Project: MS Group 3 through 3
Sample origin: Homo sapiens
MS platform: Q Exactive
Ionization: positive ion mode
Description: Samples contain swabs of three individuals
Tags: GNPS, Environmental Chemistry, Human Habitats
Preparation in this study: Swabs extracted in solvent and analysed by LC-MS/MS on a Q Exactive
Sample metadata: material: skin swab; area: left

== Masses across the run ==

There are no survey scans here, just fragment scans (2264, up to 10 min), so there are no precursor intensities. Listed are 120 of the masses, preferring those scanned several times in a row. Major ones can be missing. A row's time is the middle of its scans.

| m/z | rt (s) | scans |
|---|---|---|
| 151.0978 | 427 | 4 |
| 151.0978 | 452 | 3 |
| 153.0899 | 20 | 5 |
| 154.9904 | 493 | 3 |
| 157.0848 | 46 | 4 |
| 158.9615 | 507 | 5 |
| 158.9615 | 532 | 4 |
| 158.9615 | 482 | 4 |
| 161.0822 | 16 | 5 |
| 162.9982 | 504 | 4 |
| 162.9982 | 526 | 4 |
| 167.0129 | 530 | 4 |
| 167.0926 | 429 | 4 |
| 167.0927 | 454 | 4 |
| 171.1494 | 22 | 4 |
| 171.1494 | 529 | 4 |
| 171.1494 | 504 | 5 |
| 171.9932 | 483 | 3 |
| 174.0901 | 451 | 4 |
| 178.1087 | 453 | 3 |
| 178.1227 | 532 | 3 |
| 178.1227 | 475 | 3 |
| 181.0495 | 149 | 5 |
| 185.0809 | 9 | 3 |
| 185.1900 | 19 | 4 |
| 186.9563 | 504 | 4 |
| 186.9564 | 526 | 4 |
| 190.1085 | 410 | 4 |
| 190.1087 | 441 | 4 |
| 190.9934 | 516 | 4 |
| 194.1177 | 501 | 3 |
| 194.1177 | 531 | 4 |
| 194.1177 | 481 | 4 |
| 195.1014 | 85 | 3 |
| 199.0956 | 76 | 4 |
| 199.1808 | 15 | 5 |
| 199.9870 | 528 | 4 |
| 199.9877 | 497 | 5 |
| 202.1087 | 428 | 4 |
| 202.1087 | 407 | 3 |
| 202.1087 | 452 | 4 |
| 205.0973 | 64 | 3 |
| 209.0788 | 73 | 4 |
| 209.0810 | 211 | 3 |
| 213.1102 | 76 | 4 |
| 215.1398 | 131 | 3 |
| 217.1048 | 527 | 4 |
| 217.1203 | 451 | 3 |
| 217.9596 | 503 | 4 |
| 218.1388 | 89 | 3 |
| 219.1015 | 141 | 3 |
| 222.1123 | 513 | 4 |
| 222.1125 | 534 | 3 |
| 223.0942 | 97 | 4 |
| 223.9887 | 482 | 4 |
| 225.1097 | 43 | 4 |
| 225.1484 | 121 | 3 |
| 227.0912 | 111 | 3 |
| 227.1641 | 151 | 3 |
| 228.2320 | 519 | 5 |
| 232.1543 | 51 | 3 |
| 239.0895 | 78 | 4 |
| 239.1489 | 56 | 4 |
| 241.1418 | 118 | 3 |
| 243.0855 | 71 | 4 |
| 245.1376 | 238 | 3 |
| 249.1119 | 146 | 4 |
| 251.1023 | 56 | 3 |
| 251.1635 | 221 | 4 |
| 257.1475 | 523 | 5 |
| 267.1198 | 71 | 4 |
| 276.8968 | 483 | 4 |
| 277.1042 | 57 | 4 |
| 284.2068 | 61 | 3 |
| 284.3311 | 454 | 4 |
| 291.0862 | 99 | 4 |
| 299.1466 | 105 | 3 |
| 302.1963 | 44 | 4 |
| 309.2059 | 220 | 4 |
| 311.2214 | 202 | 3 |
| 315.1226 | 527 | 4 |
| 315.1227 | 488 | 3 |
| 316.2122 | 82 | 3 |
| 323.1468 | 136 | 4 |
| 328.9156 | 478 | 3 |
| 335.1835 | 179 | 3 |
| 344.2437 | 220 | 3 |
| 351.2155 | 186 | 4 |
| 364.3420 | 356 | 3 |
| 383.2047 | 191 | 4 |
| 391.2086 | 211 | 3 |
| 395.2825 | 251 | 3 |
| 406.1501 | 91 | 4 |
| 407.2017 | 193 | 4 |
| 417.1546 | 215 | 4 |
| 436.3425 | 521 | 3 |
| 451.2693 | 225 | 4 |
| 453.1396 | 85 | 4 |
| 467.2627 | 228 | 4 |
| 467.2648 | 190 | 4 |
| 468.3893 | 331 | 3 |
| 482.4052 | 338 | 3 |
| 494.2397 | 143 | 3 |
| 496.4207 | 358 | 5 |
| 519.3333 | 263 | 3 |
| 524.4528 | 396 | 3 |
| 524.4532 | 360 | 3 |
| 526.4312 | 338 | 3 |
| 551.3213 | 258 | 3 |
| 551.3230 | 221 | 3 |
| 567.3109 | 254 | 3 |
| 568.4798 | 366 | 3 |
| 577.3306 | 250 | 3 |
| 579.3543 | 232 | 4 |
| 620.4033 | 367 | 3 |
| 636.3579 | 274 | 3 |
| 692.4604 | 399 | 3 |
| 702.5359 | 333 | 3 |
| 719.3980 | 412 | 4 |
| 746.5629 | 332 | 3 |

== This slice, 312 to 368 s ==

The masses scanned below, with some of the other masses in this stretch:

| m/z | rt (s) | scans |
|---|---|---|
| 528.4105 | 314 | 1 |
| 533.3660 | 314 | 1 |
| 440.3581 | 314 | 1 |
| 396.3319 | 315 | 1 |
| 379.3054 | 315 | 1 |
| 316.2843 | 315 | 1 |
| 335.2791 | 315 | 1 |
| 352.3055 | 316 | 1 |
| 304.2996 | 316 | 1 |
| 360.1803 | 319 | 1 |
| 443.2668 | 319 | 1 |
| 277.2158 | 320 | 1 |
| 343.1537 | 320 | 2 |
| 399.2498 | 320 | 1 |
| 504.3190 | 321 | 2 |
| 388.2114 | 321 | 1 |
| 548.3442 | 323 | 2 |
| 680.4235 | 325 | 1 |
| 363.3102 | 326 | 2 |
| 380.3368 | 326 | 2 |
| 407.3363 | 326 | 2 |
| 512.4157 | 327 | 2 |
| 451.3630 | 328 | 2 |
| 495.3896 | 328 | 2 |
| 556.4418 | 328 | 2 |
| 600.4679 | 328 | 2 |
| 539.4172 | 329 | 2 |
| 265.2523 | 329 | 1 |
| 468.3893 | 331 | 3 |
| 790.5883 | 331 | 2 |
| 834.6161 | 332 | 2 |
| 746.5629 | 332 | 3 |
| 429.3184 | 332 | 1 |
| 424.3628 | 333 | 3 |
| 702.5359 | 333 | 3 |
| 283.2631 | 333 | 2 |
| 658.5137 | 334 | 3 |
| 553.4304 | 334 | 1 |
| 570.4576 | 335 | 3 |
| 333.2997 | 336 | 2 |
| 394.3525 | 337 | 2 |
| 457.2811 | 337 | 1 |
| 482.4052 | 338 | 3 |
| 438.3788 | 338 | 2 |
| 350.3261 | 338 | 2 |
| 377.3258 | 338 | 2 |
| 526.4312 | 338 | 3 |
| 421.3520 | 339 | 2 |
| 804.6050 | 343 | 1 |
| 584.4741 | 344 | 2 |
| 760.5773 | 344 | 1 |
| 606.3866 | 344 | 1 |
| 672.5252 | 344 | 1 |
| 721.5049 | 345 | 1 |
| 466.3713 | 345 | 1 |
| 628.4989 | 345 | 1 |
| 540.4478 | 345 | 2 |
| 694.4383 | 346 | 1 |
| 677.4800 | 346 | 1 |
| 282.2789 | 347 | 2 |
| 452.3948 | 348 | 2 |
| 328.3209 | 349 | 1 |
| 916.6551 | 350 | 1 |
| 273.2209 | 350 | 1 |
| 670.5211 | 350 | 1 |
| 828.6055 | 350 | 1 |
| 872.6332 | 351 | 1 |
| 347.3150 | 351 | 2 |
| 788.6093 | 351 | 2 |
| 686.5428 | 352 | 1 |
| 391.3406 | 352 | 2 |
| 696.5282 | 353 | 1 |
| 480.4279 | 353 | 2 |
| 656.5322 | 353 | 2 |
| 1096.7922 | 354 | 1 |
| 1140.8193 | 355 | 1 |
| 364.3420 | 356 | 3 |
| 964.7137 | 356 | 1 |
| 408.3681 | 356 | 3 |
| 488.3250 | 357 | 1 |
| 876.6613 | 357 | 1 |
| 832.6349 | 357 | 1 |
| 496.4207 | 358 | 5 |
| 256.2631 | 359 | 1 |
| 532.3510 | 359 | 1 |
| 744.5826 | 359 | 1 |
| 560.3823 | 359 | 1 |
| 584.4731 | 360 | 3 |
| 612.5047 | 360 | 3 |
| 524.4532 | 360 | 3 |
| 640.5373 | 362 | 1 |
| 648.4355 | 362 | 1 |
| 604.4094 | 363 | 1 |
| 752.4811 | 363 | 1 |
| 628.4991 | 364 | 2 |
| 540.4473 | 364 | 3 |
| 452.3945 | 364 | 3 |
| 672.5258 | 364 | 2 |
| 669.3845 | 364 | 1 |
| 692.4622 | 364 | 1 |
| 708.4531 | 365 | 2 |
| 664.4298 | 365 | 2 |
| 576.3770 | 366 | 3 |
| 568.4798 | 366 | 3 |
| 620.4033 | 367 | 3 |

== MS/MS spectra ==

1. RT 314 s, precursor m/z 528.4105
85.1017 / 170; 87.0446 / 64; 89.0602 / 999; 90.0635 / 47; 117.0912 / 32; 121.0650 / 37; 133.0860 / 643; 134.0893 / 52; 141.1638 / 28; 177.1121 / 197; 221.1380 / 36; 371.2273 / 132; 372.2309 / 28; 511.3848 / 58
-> Tentatively CCCCCCCCCCOCCOCCOCCOCCOCCOCCOCCOCCO or a related isomer (C26H54O9, [M+NH4]+). Class: Organooxygen compounds.
Peaks: 511.3848: C26H55O9+ | 371.2273: C16H35O9+ | 177.1121: C8H17O4+ | 133.0860: C6H13O3+ | 89.0602: C4H9O2+ | 87.0446: C4H7O2+ | 85.1017: C6H13+
Possible structures for C26H54O9 [M+NH4]+ (probability): CCCCCCCCCCOCCOCCOCCOCCOCCOCCOCCOCCO: 0.38 | CC(C)CCCCCCCOCCOCCOCCOCCOCCOCCOCCOCCO: 0.05 | something else: 0.57

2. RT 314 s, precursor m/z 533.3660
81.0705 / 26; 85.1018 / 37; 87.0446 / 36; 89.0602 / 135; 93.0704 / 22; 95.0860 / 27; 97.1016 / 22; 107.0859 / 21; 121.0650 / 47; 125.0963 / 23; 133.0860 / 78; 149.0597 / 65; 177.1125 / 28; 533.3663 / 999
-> Comes out with scan 1, and together they fit one molecule, C26H54O9, as [M+NH4]+ there and [M+Na]+ here. The ion is then C26H54NaO9+.
Peaks: 533.3663: C26H54NaO9+ precursor | 177.1125: C8H17O4+ | 149.0597: C9H9O2+ | 133.0860: C6H13O3+ | 121.0650: C8H9O+ | 107.0859: C8H11+ | 97.1016: C7H13+ | 95.0860: C7H11+ | 93.0704: C7H9+ | 89.0602: C4H9O2+ | 87.0446: C4H7O2+ | 85.1018: C6H13+ | 81.0705: C6H9+

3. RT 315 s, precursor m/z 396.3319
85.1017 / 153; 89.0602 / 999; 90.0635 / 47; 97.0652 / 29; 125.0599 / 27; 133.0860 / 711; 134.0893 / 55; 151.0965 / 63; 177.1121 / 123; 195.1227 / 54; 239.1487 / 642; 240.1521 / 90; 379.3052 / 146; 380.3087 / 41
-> Ion C20H46NO6+, likely [M+NH4]+ of C20H42O6; structure open. Class: Organooxygen compounds.
Peaks: 379.3052: C20H43O6+ | 239.1487: C10H23O6+ | 195.1227: C8H19O5+ | 177.1121: C8H17O4+ | 151.0965: C6H15O4+ | 133.0860: C6H13O3+ | 89.0602: C4H9O2+ | 85.1017: C6H13+
Possible structures for C20H42O6 [M+NH4]+ (probability): 2-[2-[2-[2-(2-decoxyethoxy)ethoxy]ethoxy]ethoxy]ethanol, CCCCCCCCCCOCCOCCOCCOCCOCCO: 0.52 | CCCCC(C)CCCCOCCOCCOCCOCCOCCO: 0.06 | CCCCCCC(C)CCOCCOCCOCCOCCOCCO: 0.05 | CC(C)CCCCCCCOCCOCCOCCOCCOCCO: 0.04 | CCCCCC(C)CCCOCCOCCOCCOCCOCCO: 0.04 | something else: 0.29

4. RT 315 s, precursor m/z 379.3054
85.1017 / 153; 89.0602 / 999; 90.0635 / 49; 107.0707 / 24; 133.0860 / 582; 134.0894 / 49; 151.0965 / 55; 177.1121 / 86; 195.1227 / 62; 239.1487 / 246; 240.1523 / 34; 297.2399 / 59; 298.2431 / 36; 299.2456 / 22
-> Appears at about the same time as scan 3, and the two masses fit one molecule, C20H42O6, as [M+NH4]+ there and [M+H]+ here. That would make the ion C20H43O6+.
Peaks: 239.1487: C10H23O6+ | 195.1227: C8H19O5+ | 177.1121: C8H17O4+ | 151.0965: C6H15O4+ | 133.0860: C6H13O3+ | 89.0602: C4H9O2+ | 85.1017: C6H13+

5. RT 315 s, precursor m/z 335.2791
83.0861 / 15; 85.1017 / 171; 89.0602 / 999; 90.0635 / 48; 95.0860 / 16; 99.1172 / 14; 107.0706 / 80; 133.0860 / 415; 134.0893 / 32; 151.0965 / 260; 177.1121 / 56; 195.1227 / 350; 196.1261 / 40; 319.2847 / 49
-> The ion is C18H39O5+. Class: Organooxygen compounds.
Peaks: 195.1227: C8H19O5+ | 151.0965: C6H15O4+ | 107.0706: C4H11O3+ | 85.1017: C6H13+

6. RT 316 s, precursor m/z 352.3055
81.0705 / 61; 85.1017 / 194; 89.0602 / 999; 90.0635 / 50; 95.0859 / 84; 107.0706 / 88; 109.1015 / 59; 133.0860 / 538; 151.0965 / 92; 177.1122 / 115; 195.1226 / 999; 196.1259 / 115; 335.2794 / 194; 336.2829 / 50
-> Ion C18H42NO5+, likely [M+NH4]+ of C18H38O5; structure open. Class: Organooxygen compounds.
Peaks: 335.2794: C18H39O5+ | 195.1226: C8H19O5+ | 151.0965: C6H15O4+ | 109.1015: C8H13+ | 107.0706: C4H11O3+ | 95.0859: C7H11+ | 85.1017: C6H13+ | 81.0705: C6H9+
Possible structures for C18H38O5 [M+NH4]+ (probability): 2-[2-[2-(2-decoxyethoxy)ethoxy]ethoxy]ethanol, CCCCCCCCCCOCCOCCOCCOCCO: 0.37 | 2-[2-[2-[2-(8-methylnonoxy)ethoxy]ethoxy]ethoxy]ethanol, CC(C)CCCCCCCOCCOCCOCCOCCO: 0.05 | something else: 0.58

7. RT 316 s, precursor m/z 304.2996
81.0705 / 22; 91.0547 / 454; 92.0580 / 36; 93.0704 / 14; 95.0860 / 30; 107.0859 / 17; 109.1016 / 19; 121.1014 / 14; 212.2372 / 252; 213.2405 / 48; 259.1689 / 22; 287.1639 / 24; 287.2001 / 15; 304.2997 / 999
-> Benzododecinium, CCCCCCCCCCCC[N+](C)(C)Cc1ccccc1 or a close isomer (C21H38N, [M]+). Class: Benzene and substituted derivatives.
Peaks: 304.2997: C21H38N+ precursor | 212.2372: C14H30N+ | 109.1016: C8H13+ | 95.0860: C7H11+ | 91.0547: C7H7+ | 81.0705: C6H9+

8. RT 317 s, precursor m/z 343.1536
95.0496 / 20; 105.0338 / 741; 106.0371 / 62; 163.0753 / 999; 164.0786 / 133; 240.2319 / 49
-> The ion is C20H23O5+. Class: Benzene and substituted derivatives.
Peaks: 163.0753: C10H11O2+ | 105.0338: C7H5O+

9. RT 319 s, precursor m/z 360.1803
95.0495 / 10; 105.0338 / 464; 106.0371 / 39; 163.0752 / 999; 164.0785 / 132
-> [M+NH4]+ of C20H22O5; best candidate, uncertain: Di(propylene glycol) dibenzoate, CC(COCC(C)OC(=O)c1ccccc1)OC(=O)c1ccccc1. Class: Benzene and substituted derivatives.
Peaks: 163.0752: C10H11O2+ | 105.0338: C7H5O+
Possible structures for C20H22O5 [M+NH4]+ (probability): Di(propylene glycol) dibenzoate, CC(COCC(C)OC(=O)c1ccccc1)OC(=O)c1ccccc1: 0.63 | 2-(2-benzoyloxypropoxy)propyl benzoate, CC(COC(=O)c1ccccc1)OCC(C)OC(=O)c1ccccc1: 0.14 | 2-(1-benzoyloxypropan-2-yloxy)propyl benzoate, CC(COC(=O)c1ccccc1)OC(C)COC(=O)c1ccccc1: 0.06 | 3-(3-benzoyloxypropoxy)propyl benzoate, O=C(OCCCOCCCOC(=O)c1ccccc1)c1ccccc1: 0.04 | something else: 0.13

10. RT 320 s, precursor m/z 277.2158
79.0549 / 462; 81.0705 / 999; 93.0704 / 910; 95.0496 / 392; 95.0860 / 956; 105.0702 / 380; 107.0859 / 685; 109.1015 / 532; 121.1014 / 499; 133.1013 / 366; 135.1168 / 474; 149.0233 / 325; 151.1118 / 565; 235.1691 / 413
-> C18H28O2, [M+H]+: FA 18:4 or an isomer (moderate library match). Double-bond position and branching are not determined. Belongs to fatty acid.
Peaks: 235.1691: C15H23O2+ | 151.1118: C10H15O+ | 135.1168: C10H15+ | 133.1013: C10H13+ | 121.1014: C9H13+ | 109.1015: C8H13+ | 107.0859: C8H11+ | 105.0702: C8H9+ | 95.0860: C7H11+ | 95.0496: C6H7O+ | 93.0704: C7H9+ | 81.0705: C6H9+ | 79.0549: C6H7+

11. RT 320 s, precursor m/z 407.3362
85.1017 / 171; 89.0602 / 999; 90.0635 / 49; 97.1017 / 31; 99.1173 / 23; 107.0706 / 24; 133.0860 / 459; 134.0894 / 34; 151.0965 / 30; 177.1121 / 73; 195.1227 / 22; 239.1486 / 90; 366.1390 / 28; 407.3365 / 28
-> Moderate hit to Laureth-5, O(CCO)CCOCCOCCOCCOCCCCCCCCCCCC; C22H46O6 as [M+H]+. The formula is firmer than the structure. Chain isomers are possible. Class: Organooxygen compounds.
Peaks: 407.3365: C22H47O6+ precursor | 239.1486: C10H23O6+ | 195.1227: C8H19O5+ | 151.0965: C6H15O4+ | 99.1173: C7H15+ | 97.1017: C7H13+ | 85.1017: C6H13+

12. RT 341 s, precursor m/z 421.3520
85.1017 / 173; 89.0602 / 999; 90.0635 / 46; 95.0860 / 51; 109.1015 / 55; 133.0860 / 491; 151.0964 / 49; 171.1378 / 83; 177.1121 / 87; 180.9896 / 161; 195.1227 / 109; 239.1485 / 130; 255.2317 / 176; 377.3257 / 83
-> Ion C23H49O6+, likely [M+H]+ of C23H48O6; structure open. Class: Organooxygen compounds.
Peaks: 377.3257: C21H45O5+ | 239.1485: C10H23O6+ | 195.1227: C8H19O5+ | 171.1378: C10H19O2+ | 151.0964: C6H15O4+ | 109.1015: C8H13+ | 95.0860: C7H11+ | 85.1017: C6H13+

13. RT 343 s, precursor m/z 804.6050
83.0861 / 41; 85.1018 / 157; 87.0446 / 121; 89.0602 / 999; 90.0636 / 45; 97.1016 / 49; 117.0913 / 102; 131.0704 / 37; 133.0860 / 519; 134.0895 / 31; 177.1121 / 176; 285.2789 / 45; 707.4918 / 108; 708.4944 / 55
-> Ion C40H86NO14+, likely [M+NH4]+ of C40H82O14; structure open. Class: Organooxygen compounds.
Peaks: 285.2789: C18H37O2+ | 177.1121: C8H17O4+ | 133.0860: C6H13O3+ | 117.0913: C6H13O2+ | 97.1016: C7H13+ | 89.0602: C4H9O2+ | 87.0446: C4H7O2+ | 85.1018: C6H13+ | 83.0861: C6H11+
Possible structures for C40H82O14 [M+NH4]+ (probability): CCCCCCCCCCCCCCOCCOCCOCCOCCOCCOCCOCCOCCOCCOCCOCCOCCOCCO: 0.49 | something else: 0.51

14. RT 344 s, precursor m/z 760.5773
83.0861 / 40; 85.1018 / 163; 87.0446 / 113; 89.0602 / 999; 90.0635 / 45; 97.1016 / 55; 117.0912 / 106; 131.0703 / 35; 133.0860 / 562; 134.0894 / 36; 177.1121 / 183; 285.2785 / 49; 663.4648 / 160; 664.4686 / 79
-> Ion C38H82NO13+, likely [M+NH4]+ of C38H78O13; structure open. Class: Organooxygen compounds.
Peaks: 285.2785: C18H37O2+ | 177.1121: C8H17O4+ | 133.0860: C6H13O3+ | 117.0912: C6H13O2+ | 97.1016: C7H13+ | 89.0602: C4H9O2+ | 87.0446: C4H7O2+ | 85.1018: C6H13+ | 83.0861: C6H11+

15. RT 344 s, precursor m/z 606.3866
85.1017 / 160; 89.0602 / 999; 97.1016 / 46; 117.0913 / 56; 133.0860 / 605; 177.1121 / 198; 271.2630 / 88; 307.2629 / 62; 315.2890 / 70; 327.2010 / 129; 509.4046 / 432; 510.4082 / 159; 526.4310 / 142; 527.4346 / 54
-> Ion C27H60NO11S+, likely [M+NH4]+ of C27H56O11S; structure open. Class: Organic sulfuric acids and derivatives.
Peaks: 509.4046: C27H57O8+ | 327.2010: C14H31O8+ | 315.2890: C19H39O3+ | 307.2629: C20H35O2+ | 271.2630: C17H35O2+ | 177.1121: C8H17O4+ | 133.0860: C6H13O3+ | 117.0913: C6H13O2+ | 97.1016: C7H13+ | 89.0602: C4H9O2+ | 85.1017: C6H13+
Possible structures for C27H56O11S [M+NH4]+ (probability): CCCCCCCCCCCCCOCCOCCOCCOCCOCCOCCOCCOS(=O)(=O)O: 0.47 | something else: 0.53

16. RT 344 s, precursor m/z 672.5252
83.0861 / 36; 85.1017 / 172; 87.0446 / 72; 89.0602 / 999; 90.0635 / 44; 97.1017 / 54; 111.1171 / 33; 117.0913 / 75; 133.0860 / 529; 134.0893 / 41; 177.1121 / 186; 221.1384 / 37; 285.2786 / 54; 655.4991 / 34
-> Ion C34H74NO11+, likely [M+NH4]+ of C34H70O11; structure open. Class: Organooxygen compounds.
Peaks: 285.2786: C18H37O2+ | 177.1121: C8H17O4+ | 133.0860: C6H13O3+ | 117.0913: C6H13O2+ | 97.1017: C7H13+ | 89.0602: C4H9O2+ | 87.0446: C4H7O2+ | 85.1017: C6H13+

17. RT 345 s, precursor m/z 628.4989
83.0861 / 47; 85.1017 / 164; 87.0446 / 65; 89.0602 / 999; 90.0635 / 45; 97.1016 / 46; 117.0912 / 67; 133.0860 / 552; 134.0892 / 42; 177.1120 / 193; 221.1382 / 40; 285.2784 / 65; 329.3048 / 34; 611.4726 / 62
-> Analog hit: Polidocanol | CCCCCCCCCCCCOCCOCCOCCOCCOCCOCCOCCOCCOCCO | [M+NH4]+ | delta +28.0313 | +C2H4. Ion C32H70NO10+, neutral C32H66O10. Reads as C2H4 more (chain two carbons longer, or two methyls). The link is tentative.
Peaks: 611.4726: C32H67O10+ | 329.3048: C20H41O3+ | 285.2784: C18H37O2+ | 221.1382: C10H21O5+ | 177.1120: C8H17O4+ | 133.0860: C6H13O3+ | 117.0912: C6H13O2+ | 97.1016: C7H13+ | 89.0602: C4H9O2+ | 87.0446: C4H7O2+ | 85.1017: C6H13+ | 83.0861: C6H11+

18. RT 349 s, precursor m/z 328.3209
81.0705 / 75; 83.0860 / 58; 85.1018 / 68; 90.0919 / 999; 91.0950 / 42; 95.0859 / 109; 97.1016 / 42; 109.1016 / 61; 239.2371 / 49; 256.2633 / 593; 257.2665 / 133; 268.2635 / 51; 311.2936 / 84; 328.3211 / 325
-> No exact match. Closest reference: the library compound, CCCCCCCCCCCCCCCCC(=O)OCC(C)(C)N ([M+H]+ 342.3367), shifted by -14.0157 (-CH2). Ion C20H42NO2+, neutral C20H41NO2. Treat the relationship as a lead only.
Peaks: 328.3211: C20H42NO2+ precursor | 311.2936: C20H39O2+ | 256.2633: C16H34NO+ | 239.2371: C16H31O+ | 109.1016: C8H13+ | 97.1016: C7H13+ | 95.0859: C7H11+ | 90.0919: C4H12NO+ | 85.1018: C6H13+ | 83.0860: C6H11+ | 81.0705: C6H9+

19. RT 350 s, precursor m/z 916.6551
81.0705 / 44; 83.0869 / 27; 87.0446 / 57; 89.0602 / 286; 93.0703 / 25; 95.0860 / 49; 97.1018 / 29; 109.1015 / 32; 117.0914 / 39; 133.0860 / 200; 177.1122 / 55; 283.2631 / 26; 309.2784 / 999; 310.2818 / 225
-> Likely CCCCCCCCC=CCCCCCCCC(=O)OCCOCCOCCOCCOCCOCCOCCOCCOCCOCCOCCOCCOCCOCCO or a close isomer (C46H90O16, [M+NH4]+).
Peaks: 309.2784: C20H37O2+ | 177.1122: C8H17O4+ | 133.0860: C6H13O3+ | 95.0860: C7H11+ | 89.0602: C4H9O2+ | 87.0446: C4H7O2+ | 81.0705: C6H9+

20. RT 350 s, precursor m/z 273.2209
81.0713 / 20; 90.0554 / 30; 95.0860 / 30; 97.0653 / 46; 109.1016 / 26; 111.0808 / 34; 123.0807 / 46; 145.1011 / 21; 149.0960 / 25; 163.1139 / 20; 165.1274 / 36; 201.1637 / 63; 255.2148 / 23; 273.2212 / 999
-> Ion C19H29O+, likely [M+H]+ of C19H28O; structure open.
Peaks: 273.2212: C19H29O+ precursor | 201.1637: C15H21+ | 165.1274: C11H17O+ | 149.0960: C10H13O+ | 145.1011: C11H13+ | 111.0808: C7H11O+ | 109.1016: C8H13+ | 97.0653: C6H9O+ | 95.0860: C7H11+

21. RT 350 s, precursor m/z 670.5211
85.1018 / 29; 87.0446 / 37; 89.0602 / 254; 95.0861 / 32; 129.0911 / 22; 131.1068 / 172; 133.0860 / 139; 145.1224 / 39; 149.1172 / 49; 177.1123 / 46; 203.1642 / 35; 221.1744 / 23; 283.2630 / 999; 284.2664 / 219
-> By mass alone: 133.0860 C6H13O3+, 131.1068 C7H15O2+, 89.0602 C4H9O2+. Commonly read as 89.0602 (polyethylene glycol unit), though other structures fit. Formula: undetermined. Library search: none.

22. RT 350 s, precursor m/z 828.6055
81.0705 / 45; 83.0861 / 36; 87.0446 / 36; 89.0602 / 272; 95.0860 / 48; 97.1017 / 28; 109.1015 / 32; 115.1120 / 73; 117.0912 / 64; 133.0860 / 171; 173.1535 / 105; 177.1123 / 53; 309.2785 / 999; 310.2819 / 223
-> Tentatively CCCCCCCCC=CCCCCCCCC(=O)OCCOCCOCCOCCOCCOCCOCCOCCOCCOCCOCCOCCO or a related isomer (C42H82O14, [M+NH4]+).
Peaks: 309.2785: C20H37O2+ | 177.1123: C8H17O4+ | 173.1535: C10H21O2+ | 133.0860: C6H13O3+ | 117.0912: C6H13O2+ | 115.1120: C7H15O+ | 95.0860: C7H11+ | 89.0602: C4H9O2+ | 81.0705: C6H9+

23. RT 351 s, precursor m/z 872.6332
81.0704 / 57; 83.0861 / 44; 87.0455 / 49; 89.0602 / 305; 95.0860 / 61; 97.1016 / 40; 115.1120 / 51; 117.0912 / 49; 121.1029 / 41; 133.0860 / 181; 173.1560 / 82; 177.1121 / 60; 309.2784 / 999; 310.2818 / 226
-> Ion C44H90NO15+, likely [M+NH4]+ of C44H86O15; structure open.
Peaks: 309.2784: C20H37O2+ | 177.1121: C8H17O4+ | 133.0860: C6H13O3+ | 117.0912: C6H13O2+ | 115.1120: C7H15O+ | 95.0860: C7H11+ | 89.0602: C4H9O2+ | 83.0861: C6H11+ | 81.0704: C6H9+
Possible structures for C44H86O15 [M+NH4]+ (probability): CCCCCCCCC=CCCCCCCCC(=O)OCCOCCOCCOCCOCCOCCOCCOCCOCCOCCOCCOCCOCCO (in silico): 0.20 | something else: 0.80

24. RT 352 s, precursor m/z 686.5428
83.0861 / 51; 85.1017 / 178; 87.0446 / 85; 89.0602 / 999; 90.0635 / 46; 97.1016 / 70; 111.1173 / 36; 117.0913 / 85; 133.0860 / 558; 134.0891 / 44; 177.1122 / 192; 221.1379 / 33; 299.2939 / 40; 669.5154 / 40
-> Ion C35H76NO11+, likely [M+NH4]+ of C35H72O11; structure open. Class: Organooxygen compounds.
Peaks: 177.1122: C8H17O4+ | 133.0860: C6H13O3+ | 117.0913: C6H13O2+ | 97.1016: C7H13+ | 89.0602: C4H9O2+ | 87.0446: C4H7O2+ | 85.1017: C6H13+ | 83.0861: C6H11+
Possible structures for C35H72O11 [M+NH4]+ (probability): CCCCCCCCCCCCCCCOCCOCCOCCOCCOCCOCCOCCOCCOCCOCCO: 0.61 | something else: 0.39

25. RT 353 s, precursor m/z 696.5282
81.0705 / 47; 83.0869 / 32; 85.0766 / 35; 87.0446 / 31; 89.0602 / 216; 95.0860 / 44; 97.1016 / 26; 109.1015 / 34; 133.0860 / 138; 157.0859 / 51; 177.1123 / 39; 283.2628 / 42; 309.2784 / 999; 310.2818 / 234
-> Tentatively CCCCCCCCC=CCCCCCCCC(=O)OCCOCCOCCOCCOCCOCCOCCOCCOCCO or a related isomer (C36H70O11, [M+NH4]+). Class: Fatty Acyls.
Peaks: 309.2784: C20H37O2+ | 283.2628: C18H35O2+ | 157.0859: C8H13O3+ | 133.0860: C6H13O3+ | 95.0860: C7H11+ | 89.0602: C4H9O2+ | 81.0705: C6H9+

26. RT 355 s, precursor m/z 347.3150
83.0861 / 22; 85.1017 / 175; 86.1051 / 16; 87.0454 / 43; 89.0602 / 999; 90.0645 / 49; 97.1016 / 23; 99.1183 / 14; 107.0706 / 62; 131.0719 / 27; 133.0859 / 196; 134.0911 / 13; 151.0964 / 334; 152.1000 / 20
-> The ion is C20H43O4+. Class: Organooxygen compounds.
Peaks: 151.0964: C6H15O4+ | 107.0706: C4H11O3+ | 85.1017: C6H13+

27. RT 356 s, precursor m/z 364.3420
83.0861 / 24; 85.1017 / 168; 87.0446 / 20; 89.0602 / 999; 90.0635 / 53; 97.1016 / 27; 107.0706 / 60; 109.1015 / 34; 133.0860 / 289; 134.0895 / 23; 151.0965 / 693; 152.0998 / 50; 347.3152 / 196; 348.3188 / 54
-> Tentatively 2-[2-(2-tetradecoxyethoxy)ethoxy]ethanol, CCCCCCCCCCCCCCOCCOCCOCCO or a related isomer (C20H42O4, [M+NH4]+). Class: Organooxygen compounds.
Peaks: 347.3152: C20H43O4+ | 151.0965: C6H15O4+ | 107.0706: C4H11O3+ | 85.1017: C6H13+

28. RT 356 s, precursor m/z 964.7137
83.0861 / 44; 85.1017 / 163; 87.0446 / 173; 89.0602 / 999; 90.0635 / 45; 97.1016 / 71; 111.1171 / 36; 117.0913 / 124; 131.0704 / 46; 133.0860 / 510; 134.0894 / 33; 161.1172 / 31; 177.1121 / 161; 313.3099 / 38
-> Ion C48H102NO17+, likely [M+NH4]+ of C48H98O17; structure open.
Peaks: 177.1121: C8H17O4+ | 133.0860: C6H13O3+ | 131.0704: C6H11O3+ | 117.0913: C6H13O2+ | 97.1016: C7H13+ | 89.0602: C4H9O2+ | 87.0446: C4H7O2+ | 85.1017: C6H13+ | 83.0861: C6H11+

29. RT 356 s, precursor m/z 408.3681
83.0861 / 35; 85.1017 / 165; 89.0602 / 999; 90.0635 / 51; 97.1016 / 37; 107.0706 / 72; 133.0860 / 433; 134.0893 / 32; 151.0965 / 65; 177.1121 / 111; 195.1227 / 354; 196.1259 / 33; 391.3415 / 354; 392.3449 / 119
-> Tentatively 2-[2-[2-(2-tetradecoxyethoxy)ethoxy]ethoxy]ethanol, CCCCCCCCCCCCCCOCCOCCOCCOCCO or a related isomer (C22H46O5, [M+NH4]+). Class: Organooxygen compounds.
Peaks: 391.3415: C22H47O5+ | 195.1227: C8H19O5+ | 151.0965: C6H15O4+ | 107.0706: C4H11O3+ | 85.1017: C6H13+

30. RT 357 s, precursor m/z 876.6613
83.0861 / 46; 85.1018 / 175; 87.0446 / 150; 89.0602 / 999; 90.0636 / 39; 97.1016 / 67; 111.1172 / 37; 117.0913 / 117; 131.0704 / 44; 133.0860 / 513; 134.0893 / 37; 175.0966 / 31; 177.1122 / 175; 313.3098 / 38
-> Ion C44H94NO15+, likely [M+NH4]+ of C44H90O15; structure open. Class: Organooxygen compounds.
Peaks: 177.1122: C8H17O4+ | 133.0860: C6H13O3+ | 131.0704: C6H11O3+ | 117.0913: C6H13O2+ | 97.1016: C7H13+ | 89.0602: C4H9O2+ | 87.0446: C4H7O2+ | 85.1018: C6H13+ | 83.0861: C6H11+
Possible structures for C44H90O15 [M+NH4]+ (probability): CCCCCCCCCCCCCCCCOCCOCCOCCOCCOCCOCCOCCOCCOCCOCCOCCOCCOCCOCCO: 0.43 | something else: 0.57

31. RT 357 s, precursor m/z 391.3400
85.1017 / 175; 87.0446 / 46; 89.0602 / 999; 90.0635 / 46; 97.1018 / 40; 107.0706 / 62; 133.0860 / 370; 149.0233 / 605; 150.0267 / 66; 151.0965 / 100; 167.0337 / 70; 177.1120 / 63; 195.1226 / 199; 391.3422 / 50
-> Comes out with scan 29, and together they fit one molecule, C22H46O5, as [M+NH4]+ there and [M+H]+ here. The ion is then C22H47O5+.
Peaks: 391.3422: C22H47O5+ precursor | 195.1226: C8H19O5+ | 151.0965: C6H15O4+ | 107.0706: C4H11O3+ | 87.0446: C4H7O2+ | 85.1017: C6H13+

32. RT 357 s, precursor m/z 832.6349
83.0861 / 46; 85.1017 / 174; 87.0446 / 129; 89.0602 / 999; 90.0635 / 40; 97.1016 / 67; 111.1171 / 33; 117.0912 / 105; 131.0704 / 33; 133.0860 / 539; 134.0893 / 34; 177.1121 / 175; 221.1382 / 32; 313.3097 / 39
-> Ion C42H90NO14+, likely [M+NH4]+ of C42H86O14; structure open. Class: Organooxygen compounds.
Peaks: 177.1121: C8H17O4+ | 133.0860: C6H13O3+ | 117.0912: C6H13O2+ | 97.1016: C7H13+ | 89.0602: C4H9O2+ | 87.0446: C4H7O2+ | 85.1017: C6H13+ | 83.0861: C6H11+

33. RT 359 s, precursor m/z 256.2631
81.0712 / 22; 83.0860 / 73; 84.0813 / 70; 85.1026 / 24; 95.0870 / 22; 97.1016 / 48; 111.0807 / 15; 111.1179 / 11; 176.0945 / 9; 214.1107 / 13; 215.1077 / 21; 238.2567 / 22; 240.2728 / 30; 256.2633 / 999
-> The ion is C16H34NO+. This scan alone may not settle the call.
Peaks: 256.2633: C16H34NO+ precursor | 111.1179: C8H15+ | 111.0807: C7H11O+ | 97.1016: C7H13+ | 84.0813: C5H10N+ | 83.0860: C6H11+

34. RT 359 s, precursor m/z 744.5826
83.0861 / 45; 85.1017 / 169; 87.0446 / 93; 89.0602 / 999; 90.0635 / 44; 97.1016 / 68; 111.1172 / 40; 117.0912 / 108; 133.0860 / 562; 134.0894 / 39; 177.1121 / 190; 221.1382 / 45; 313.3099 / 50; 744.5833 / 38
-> Ion C38H82NO12+, likely [M+NH4]+ of C38H78O12; structure open. Class: Organooxygen compounds.
Peaks: 744.5833: C38H82NO12+ precursor | 313.3099: C20H41O2+ | 221.1382: C10H21O5+ | 177.1121: C8H17O4+ | 133.0860: C6H13O3+ | 117.0912: C6H13O2+ | 97.1016: C7H13+ | 89.0602: C4H9O2+ | 87.0446: C4H7O2+ | 85.1017: C6H13+ | 83.0861: C6H11+
Possible structures for C38H78O12 [M+NH4]+ (probability): CCCCCCCCCCCCCCCCOCCOCCOCCOCCOCCOCCOCCOCCOCCOCCOCCO: 0.44 | something else: 0.56

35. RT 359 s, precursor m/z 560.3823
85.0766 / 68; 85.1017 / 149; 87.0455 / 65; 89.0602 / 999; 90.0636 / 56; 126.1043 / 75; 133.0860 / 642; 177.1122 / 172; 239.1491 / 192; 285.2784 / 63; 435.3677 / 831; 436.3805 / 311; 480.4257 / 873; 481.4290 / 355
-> Losses from the precursor: SO3 to 480.4257. By mass alone: 133.0860 C6H13O3+, 89.0602 C4H9O2+, 85.1017 C6H13+, 85.0766 C4H9N2+. Commonly read as 133.0860 (polyethylene glycol unit), 89.0602 (polyethylene glycol unit), though other structures fit. Formula: undetermined. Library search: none.

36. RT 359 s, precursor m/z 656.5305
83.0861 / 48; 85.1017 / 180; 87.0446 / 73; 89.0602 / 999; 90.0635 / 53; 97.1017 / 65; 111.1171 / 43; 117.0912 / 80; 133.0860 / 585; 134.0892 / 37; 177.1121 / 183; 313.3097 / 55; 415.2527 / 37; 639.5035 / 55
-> The ion is C34H74NO10+. Class: Organooxygen compounds.
Peaks: 639.5035: C34H71O10+ | 313.3097: C20H41O2+ | 117.0912: C6H13O2+ | 111.1171: C8H15+ | 97.1017: C7H13+ | 87.0446: C4H7O2+ | 85.1017: C6H13+ | 83.0861: C6H11+

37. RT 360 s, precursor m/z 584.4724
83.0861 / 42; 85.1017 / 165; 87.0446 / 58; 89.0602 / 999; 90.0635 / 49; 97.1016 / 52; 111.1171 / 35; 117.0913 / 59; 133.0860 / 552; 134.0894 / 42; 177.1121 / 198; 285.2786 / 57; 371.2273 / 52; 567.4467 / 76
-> The ion is C30H66NO9+. Class: Organooxygen compounds.
Peaks: 567.4467: C30H63O9+ | 371.2273: C16H35O9+ | 285.2786: C18H37O2+ | 177.1121: C8H17O4+ | 133.0860: C6H13O3+ | 117.0913: C6H13O2+ | 97.1016: C7H13+ | 89.0602: C4H9O2+ | 87.0446: C4H7O2+ | 85.1017: C6H13+ | 83.0861: C6H11+

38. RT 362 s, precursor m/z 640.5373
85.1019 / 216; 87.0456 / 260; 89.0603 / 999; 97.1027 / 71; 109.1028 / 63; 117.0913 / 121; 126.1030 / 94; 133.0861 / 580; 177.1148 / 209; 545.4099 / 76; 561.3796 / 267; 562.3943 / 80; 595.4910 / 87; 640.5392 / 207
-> The ion is C34H74NO9+. Class: Organooxygen compounds. This scan alone may not settle the call.
Peaks: 640.5392: C34H74NO9+ precursor | 117.0913: C6H13O2+ | 85.1019: C6H13+

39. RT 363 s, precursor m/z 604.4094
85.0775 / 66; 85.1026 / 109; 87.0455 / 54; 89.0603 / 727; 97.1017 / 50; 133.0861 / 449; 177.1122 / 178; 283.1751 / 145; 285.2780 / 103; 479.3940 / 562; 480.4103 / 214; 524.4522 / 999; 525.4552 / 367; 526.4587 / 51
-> Best ion formula, uncertain: C28H62NO10S+. The call may need more than this one scan.
Peaks: 479.3940: C26H55O7+ | 283.1751: C12H27O7+ | 177.1122: C8H17O4+ | 133.0861: C6H13O3+ | 97.1017: C7H13+ | 89.0603: C4H9O2+
Possible structures for C28H58O10S [M+NH4]+ (probability): CCCCCCCCCCCCCCCCOCCOCCOCCOCCOCCOCCOS(=O)(=O)O: 0.30 | something else: 0.70

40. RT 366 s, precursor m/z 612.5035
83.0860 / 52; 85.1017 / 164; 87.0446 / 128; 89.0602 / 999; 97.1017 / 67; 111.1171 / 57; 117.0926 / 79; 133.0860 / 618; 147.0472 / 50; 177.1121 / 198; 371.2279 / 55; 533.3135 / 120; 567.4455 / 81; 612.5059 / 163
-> Ion C32H70NO9+, likely [M+NH4]+ of C32H66O9; structure open. Class: Organooxygen compounds.
Peaks: 612.5059: C32H70NO9+ precursor | 567.4455: C30H63O9+ | 371.2279: C16H35O9+ | 111.1171: C8H15+ | 97.1017: C7H13+ | 87.0446: C4H7O2+ | 85.1017: C6H13+ | 83.0860: C6H11+
Possible structures for C32H66O9 [M+NH4]+ (probability): CCCCCCCCCCCCCCCCOCCOCCOCCOCCOCCOCCOCCOCCO: 0.51 | something else: 0.49

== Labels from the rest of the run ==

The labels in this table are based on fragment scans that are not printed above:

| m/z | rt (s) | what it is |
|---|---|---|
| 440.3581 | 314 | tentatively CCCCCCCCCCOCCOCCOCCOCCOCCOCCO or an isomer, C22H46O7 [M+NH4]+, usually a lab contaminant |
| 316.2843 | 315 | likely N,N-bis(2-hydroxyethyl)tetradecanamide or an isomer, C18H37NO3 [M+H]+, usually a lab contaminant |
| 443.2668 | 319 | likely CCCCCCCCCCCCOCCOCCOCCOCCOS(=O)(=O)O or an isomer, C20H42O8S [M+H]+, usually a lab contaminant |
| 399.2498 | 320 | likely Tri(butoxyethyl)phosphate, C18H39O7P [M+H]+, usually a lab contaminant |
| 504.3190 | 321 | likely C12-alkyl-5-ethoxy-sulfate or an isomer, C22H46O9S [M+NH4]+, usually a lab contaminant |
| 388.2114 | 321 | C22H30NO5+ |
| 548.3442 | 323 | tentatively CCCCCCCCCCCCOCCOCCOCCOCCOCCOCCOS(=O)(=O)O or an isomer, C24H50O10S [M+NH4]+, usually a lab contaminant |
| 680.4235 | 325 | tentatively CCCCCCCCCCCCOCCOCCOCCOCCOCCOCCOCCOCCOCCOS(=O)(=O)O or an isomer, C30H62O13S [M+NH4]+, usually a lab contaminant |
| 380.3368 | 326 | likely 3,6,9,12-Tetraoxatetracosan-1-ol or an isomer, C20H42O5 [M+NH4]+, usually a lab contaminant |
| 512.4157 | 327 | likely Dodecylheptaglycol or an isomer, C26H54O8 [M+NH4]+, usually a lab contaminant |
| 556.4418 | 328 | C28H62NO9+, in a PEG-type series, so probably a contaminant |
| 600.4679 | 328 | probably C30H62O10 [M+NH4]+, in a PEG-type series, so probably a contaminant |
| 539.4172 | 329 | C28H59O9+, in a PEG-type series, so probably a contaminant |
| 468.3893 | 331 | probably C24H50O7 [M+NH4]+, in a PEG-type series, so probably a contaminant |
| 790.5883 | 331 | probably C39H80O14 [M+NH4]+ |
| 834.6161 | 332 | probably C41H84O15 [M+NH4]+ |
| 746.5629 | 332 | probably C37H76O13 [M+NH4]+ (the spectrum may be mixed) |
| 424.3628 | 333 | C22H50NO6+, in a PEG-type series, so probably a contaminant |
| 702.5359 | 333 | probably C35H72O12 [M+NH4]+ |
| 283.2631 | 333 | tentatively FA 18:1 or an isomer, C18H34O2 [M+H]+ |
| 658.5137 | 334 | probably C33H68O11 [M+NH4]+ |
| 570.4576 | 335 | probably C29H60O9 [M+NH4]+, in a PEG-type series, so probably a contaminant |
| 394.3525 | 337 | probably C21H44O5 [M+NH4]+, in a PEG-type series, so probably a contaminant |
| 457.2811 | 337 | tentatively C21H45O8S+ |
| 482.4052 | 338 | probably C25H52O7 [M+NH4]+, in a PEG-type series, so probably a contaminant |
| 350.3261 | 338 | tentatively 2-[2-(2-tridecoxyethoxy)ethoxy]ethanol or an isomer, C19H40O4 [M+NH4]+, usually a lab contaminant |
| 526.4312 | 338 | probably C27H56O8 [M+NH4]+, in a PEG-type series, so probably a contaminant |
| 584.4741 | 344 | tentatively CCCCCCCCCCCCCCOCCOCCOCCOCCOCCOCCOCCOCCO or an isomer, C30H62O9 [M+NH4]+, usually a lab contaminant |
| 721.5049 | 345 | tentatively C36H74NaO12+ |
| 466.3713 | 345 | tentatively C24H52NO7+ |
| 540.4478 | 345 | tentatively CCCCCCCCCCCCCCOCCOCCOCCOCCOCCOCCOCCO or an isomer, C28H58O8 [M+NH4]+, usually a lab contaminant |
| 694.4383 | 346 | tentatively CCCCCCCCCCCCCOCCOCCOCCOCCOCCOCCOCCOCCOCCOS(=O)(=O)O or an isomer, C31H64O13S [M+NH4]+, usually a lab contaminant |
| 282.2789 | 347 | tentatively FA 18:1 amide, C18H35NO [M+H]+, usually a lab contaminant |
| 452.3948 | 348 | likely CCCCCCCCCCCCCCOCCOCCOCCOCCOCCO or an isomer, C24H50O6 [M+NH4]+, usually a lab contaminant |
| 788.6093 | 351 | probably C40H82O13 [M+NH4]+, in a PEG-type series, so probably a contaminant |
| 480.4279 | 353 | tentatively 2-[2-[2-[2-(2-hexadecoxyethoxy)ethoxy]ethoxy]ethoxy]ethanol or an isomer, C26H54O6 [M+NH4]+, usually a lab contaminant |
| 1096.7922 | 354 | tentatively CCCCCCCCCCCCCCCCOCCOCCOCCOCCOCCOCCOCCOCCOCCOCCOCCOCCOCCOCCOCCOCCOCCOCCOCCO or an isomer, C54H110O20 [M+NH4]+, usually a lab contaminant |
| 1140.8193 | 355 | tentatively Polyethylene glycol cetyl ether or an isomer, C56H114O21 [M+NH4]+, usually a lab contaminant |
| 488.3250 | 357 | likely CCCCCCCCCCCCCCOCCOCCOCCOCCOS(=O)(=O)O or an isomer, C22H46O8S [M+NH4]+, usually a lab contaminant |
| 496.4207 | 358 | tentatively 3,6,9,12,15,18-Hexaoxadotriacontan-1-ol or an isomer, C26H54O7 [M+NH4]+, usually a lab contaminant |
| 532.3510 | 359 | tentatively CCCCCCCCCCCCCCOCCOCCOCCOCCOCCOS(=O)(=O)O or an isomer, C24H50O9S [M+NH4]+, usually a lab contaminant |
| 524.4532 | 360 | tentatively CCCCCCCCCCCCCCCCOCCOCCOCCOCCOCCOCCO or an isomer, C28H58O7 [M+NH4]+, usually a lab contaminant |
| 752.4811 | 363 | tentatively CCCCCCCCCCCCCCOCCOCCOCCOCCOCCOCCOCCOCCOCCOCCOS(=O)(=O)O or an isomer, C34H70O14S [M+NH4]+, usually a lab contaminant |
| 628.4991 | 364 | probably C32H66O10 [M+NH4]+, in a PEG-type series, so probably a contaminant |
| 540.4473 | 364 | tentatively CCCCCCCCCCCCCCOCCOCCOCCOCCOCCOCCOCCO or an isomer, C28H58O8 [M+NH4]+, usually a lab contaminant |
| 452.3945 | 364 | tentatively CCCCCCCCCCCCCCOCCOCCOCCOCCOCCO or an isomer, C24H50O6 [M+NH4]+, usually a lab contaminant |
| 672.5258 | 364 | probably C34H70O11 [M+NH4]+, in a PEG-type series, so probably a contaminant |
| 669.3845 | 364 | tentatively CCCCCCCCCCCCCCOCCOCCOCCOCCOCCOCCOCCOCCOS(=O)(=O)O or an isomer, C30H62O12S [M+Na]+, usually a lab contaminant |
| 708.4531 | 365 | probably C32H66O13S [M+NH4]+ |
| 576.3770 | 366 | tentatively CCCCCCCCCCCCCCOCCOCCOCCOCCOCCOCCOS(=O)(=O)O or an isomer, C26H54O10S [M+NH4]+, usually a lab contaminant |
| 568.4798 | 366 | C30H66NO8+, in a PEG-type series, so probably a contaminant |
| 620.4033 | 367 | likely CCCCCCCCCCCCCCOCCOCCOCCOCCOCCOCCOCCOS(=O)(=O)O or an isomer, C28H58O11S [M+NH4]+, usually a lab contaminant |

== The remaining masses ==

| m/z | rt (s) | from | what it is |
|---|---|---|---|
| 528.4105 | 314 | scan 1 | tentatively CCCCCCCCCCOCCOCCOCCOCCOCCOCCOCCOCCO or an isomer, C26H54O9 [M+NH4]+, usually a lab contaminant |
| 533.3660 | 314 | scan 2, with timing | probably [M+Na]+ of the molecule that gives 528.4105 (tentatively CCCCCCCCCCOCCOCCOCCOCCOCCOCCOCCOCCO or an isomer), usually a lab contaminant |
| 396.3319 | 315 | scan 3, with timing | probably [M+NH4]+ of the molecule that gives 379.3054 (C20H42O6) |
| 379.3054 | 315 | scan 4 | probably C20H42O6 [M+H]+ |
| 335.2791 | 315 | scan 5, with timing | probably [M+H]+ of the molecule that gives 352.3055 (C18H38O5), in a PEG-type series, so probably a contaminant |
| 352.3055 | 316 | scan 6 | probably C18H38O5 [M+NH4]+, in a PEG-type series, so probably a contaminant |
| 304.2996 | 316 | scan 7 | Benzododecinium or an isomer, C21H38N [M]+, usually a lab contaminant |
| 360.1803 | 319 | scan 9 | tentatively Di(propylene glycol) dibenzoate, C20H22O5 [M+NH4]+, usually a lab contaminant |
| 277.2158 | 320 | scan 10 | tentatively FA 18:4 or an isomer, C18H28O2 [M+H]+ |
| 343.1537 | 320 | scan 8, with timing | probably [M+H]+ of the molecule that gives 360.1803 (tentatively Di(propylene glycol) dibenzoate), usually a lab contaminant |
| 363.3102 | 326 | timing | probably [M+H]+ of the molecule that gives 380.3368 (likely 3,6,9,12-Tetraoxatetracosan-1-ol or an isomer), usually a lab contaminant |
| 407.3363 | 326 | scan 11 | tentatively Laureth-5 or an isomer, C22H46O6 [M+H]+, usually a lab contaminant |
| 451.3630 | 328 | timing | probably [M+H]+ of the molecule that gives 468.3893 (C24H50O7), in a PEG-type series, so probably a contaminant |
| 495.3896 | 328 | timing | probably [M+H]+ of the molecule that gives 512.4157 (likely Dodecylheptaglycol or an isomer), usually a lab contaminant |
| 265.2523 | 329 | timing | probably [M+H-H2O]+ of the molecule that gives 283.2631 (tentatively FA 18:1 or an isomer) |
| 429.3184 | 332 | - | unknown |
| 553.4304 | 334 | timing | probably [M+H]+ of the molecule that gives 570.4576 (C29H60O9), in a PEG-type series, so probably a contaminant |
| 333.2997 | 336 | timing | probably [M+H]+ of the molecule that gives 350.3261 (tentatively 2-[2-(2-tridecoxyethoxy)ethoxy]ethanol or an isomer), usually a lab contaminant |
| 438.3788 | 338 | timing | probably [M+NH4]+ of the molecule that gives 421.3520 (C23H48O6), in a PEG-type series, so probably a contaminant |
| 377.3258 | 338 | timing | probably [M+H]+ of the molecule that gives 394.3525 (C21H44O5), in a PEG-type series, so probably a contaminant |
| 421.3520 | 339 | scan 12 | probably C23H48O6 [M+H]+, in a PEG-type series, so probably a contaminant |
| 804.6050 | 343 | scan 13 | probably C40H82O14 [M+NH4]+, in a PEG-type series, so probably a contaminant |
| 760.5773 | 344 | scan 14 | probably C38H78O13 [M+NH4]+, in a PEG-type series, so probably a contaminant |
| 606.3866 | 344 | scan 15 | probably C27H56O11S [M+NH4]+ |
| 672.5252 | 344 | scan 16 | probably C34H70O11 [M+NH4]+, in a PEG-type series, so probably a contaminant |
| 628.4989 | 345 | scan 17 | probably C32H66O10 [M+NH4]+, in a PEG-type series, so probably a contaminant |
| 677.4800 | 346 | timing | probably [M+Na]+ of the molecule that gives 672.5252 (C34H70O11), in a PEG-type series, so probably a contaminant |
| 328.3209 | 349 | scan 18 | probably C20H41NO2 [M+H]+ |
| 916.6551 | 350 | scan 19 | likely CCCCCCCCC=CCCCCCCCC(=O)OCCOCCOCCOCCOCCOCCOCCOCCOCCOCCOCCOCCOCCOCCO or an isomer, C46H90O16 [M+NH4]+, usually a lab contaminant |
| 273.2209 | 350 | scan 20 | probably C19H28O [M+H]+ |
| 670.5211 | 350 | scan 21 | unknown |
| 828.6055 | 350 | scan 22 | tentatively CCCCCCCCC=CCCCCCCCC(=O)OCCOCCOCCOCCOCCOCCOCCOCCOCCOCCOCCOCCO or an isomer, C42H82O14 [M+NH4]+, usually a lab contaminant |
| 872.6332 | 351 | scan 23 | probably C44H86O15 [M+NH4]+ |
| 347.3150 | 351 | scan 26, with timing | probably [M+H]+ of the molecule that gives 364.3420 (tentatively 2-[2-(2-tetradecoxyethoxy)ethoxy]ethanol or an isomer), usually a lab contaminant |
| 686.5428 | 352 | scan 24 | probably C35H72O11 [M+NH4]+, in a PEG-type series, so probably a contaminant |
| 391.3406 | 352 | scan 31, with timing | probably [M+H]+ of the molecule that gives 408.3681 (C22H46O5), usually a lab contaminant |
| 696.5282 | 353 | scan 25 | tentatively CCCCCCCCC=CCCCCCCCC(=O)OCCOCCOCCOCCOCCOCCOCCOCCOCCO or an isomer, C36H70O11 [M+NH4]+, usually a lab contaminant |
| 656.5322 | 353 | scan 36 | C34H74NO10+, in a PEG-type series, so probably a contaminant |
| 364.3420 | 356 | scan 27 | tentatively 2-[2-(2-tetradecoxyethoxy)ethoxy]ethanol or an isomer, C20H42O4 [M+NH4]+, usually a lab contaminant |
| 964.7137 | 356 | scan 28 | probably C48H98O17 [M+NH4]+, in a PEG-type series, so probably a contaminant |
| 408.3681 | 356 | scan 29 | tentatively 2-[2-[2-(2-tetradecoxyethoxy)ethoxy]ethoxy]ethanol or an isomer, C22H46O5 [M+NH4]+, usually a lab contaminant |
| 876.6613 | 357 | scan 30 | probably C44H90O15 [M+NH4]+, in a PEG-type series, so probably a contaminant |
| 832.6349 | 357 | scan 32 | probably C42H86O14 [M+NH4]+, in a PEG-type series, so probably a contaminant |
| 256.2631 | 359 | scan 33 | probably C16H34NO+ |
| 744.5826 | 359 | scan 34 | probably C38H78O12 [M+NH4]+, in a PEG-type series, so probably a contaminant |
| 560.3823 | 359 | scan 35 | unknown |
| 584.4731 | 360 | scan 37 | C30H66NO9+, in a PEG-type series, so probably a contaminant |
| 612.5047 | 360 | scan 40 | probably C32H66O9 [M+NH4]+, in a PEG-type series, so probably a contaminant |
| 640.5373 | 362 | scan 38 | probably C34H74NO9+ |
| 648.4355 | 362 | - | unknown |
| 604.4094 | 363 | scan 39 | tentatively C28H62NO10S+ |
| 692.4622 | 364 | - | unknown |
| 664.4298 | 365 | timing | probably [M+NH4]+ of the molecule that gives 669.3845 (C30H62O12S), usually a lab contaminant |

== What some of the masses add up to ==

- At 314 s, 2 masses probably come from one molecule, tentatively CCCCCCCCCCOCCOCCOCCOCCOCCOCCOCCOCCO or an isomer (C26H54O9), usually a lab contaminant: 528.4105 [M+NH4]+ and 533.3660 [M+Na]+.
- At 315 s, 2 masses probably come from one molecule, C20H42O6: 379.3054 [M+H]+ and 396.3319 [M+NH4]+.
- At 316 s, 2 masses probably come from one molecule, C18H38O5, in a PEG-type series, so probably a contaminant: 352.3055 [M+NH4]+ and 335.2791 [M+H]+.
- At 319 s, 2 masses probably come from one molecule, tentatively Di(propylene glycol) dibenzoate (C20H22O5), usually a lab contaminant: 360.1803 [M+NH4]+ and 343.1537 [M+H]+.
- At 326 s, 2 masses probably come from one molecule, likely 3,6,9,12-Tetraoxatetracosan-1-ol or an isomer (C20H42O5), usually a lab contaminant: 380.3368 [M+NH4]+ and 363.3102 [M+H]+.
- At 327 s, 2 masses probably come from one molecule, likely Dodecylheptaglycol or an isomer (C26H54O8), usually a lab contaminant: 512.4157 [M+NH4]+ and 495.3896 [M+H]+.
- At 331 s, 2 masses probably come from one molecule, C24H50O7, in a PEG-type series, so probably a contaminant: 468.3893 [M+NH4]+ and 451.3630 [M+H]+.
- At 333 s, 2 masses probably come from one molecule, tentatively FA 18:1 or an isomer (C18H34O2): 283.2631 [M+H]+ and 265.2523 [M+H-H2O]+.
- At 335 s, 2 masses probably come from one molecule, C29H60O9, in a PEG-type series, so probably a contaminant: 570.4576 [M+NH4]+ and 553.4304 [M+H]+.
- At 337 s, 2 masses probably come from one molecule, C21H44O5, in a PEG-type series, so probably a contaminant: 394.3525 [M+NH4]+ and 377.3258 [M+H]+.
- At 338 s, 2 masses probably come from one molecule, tentatively 2-[2-(2-tridecoxyethoxy)ethoxy]ethanol or an isomer (C19H40O4), usually a lab contaminant: 350.3261 [M+NH4]+ and 333.2997 [M+H]+.
- At 339 s, 2 masses probably come from one molecule, C23H48O6, in a PEG-type series, so probably a contaminant: 421.3520 [M+H]+ and 438.3788 [M+NH4]+.
- At 344 s, 2 masses probably come from one molecule, C34H70O11, in a PEG-type series, so probably a contaminant: 672.5252 [M+NH4]+ and 677.4800 [M+Na]+.
- At 356 s, 2 masses probably come from one molecule, tentatively 2-[2-(2-tetradecoxyethoxy)ethoxy]ethanol or an isomer (C20H42O4), usually a lab contaminant: 364.3420 [M+NH4]+ and 347.3150 [M+H]+.
- At 356 s, 2 masses probably come from one molecule, tentatively 2-[2-[2-(2-tetradecoxyethoxy)ethoxy]ethoxy]ethanol or an isomer (C22H46O5), usually a lab contaminant: 408.3681 [M+NH4]+ and 391.3406 [M+H]+.
- At 364 s, 2 masses probably come from one molecule, tentatively CCCCCCCCCCCCCCOCCOCCOCCOCCOCCOCCOCCOCCOS(=O)(=O)O or an isomer (C30H62O12S), usually a lab contaminant: 669.3845 [M+Na]+ and 664.4298 [M+NH4]+.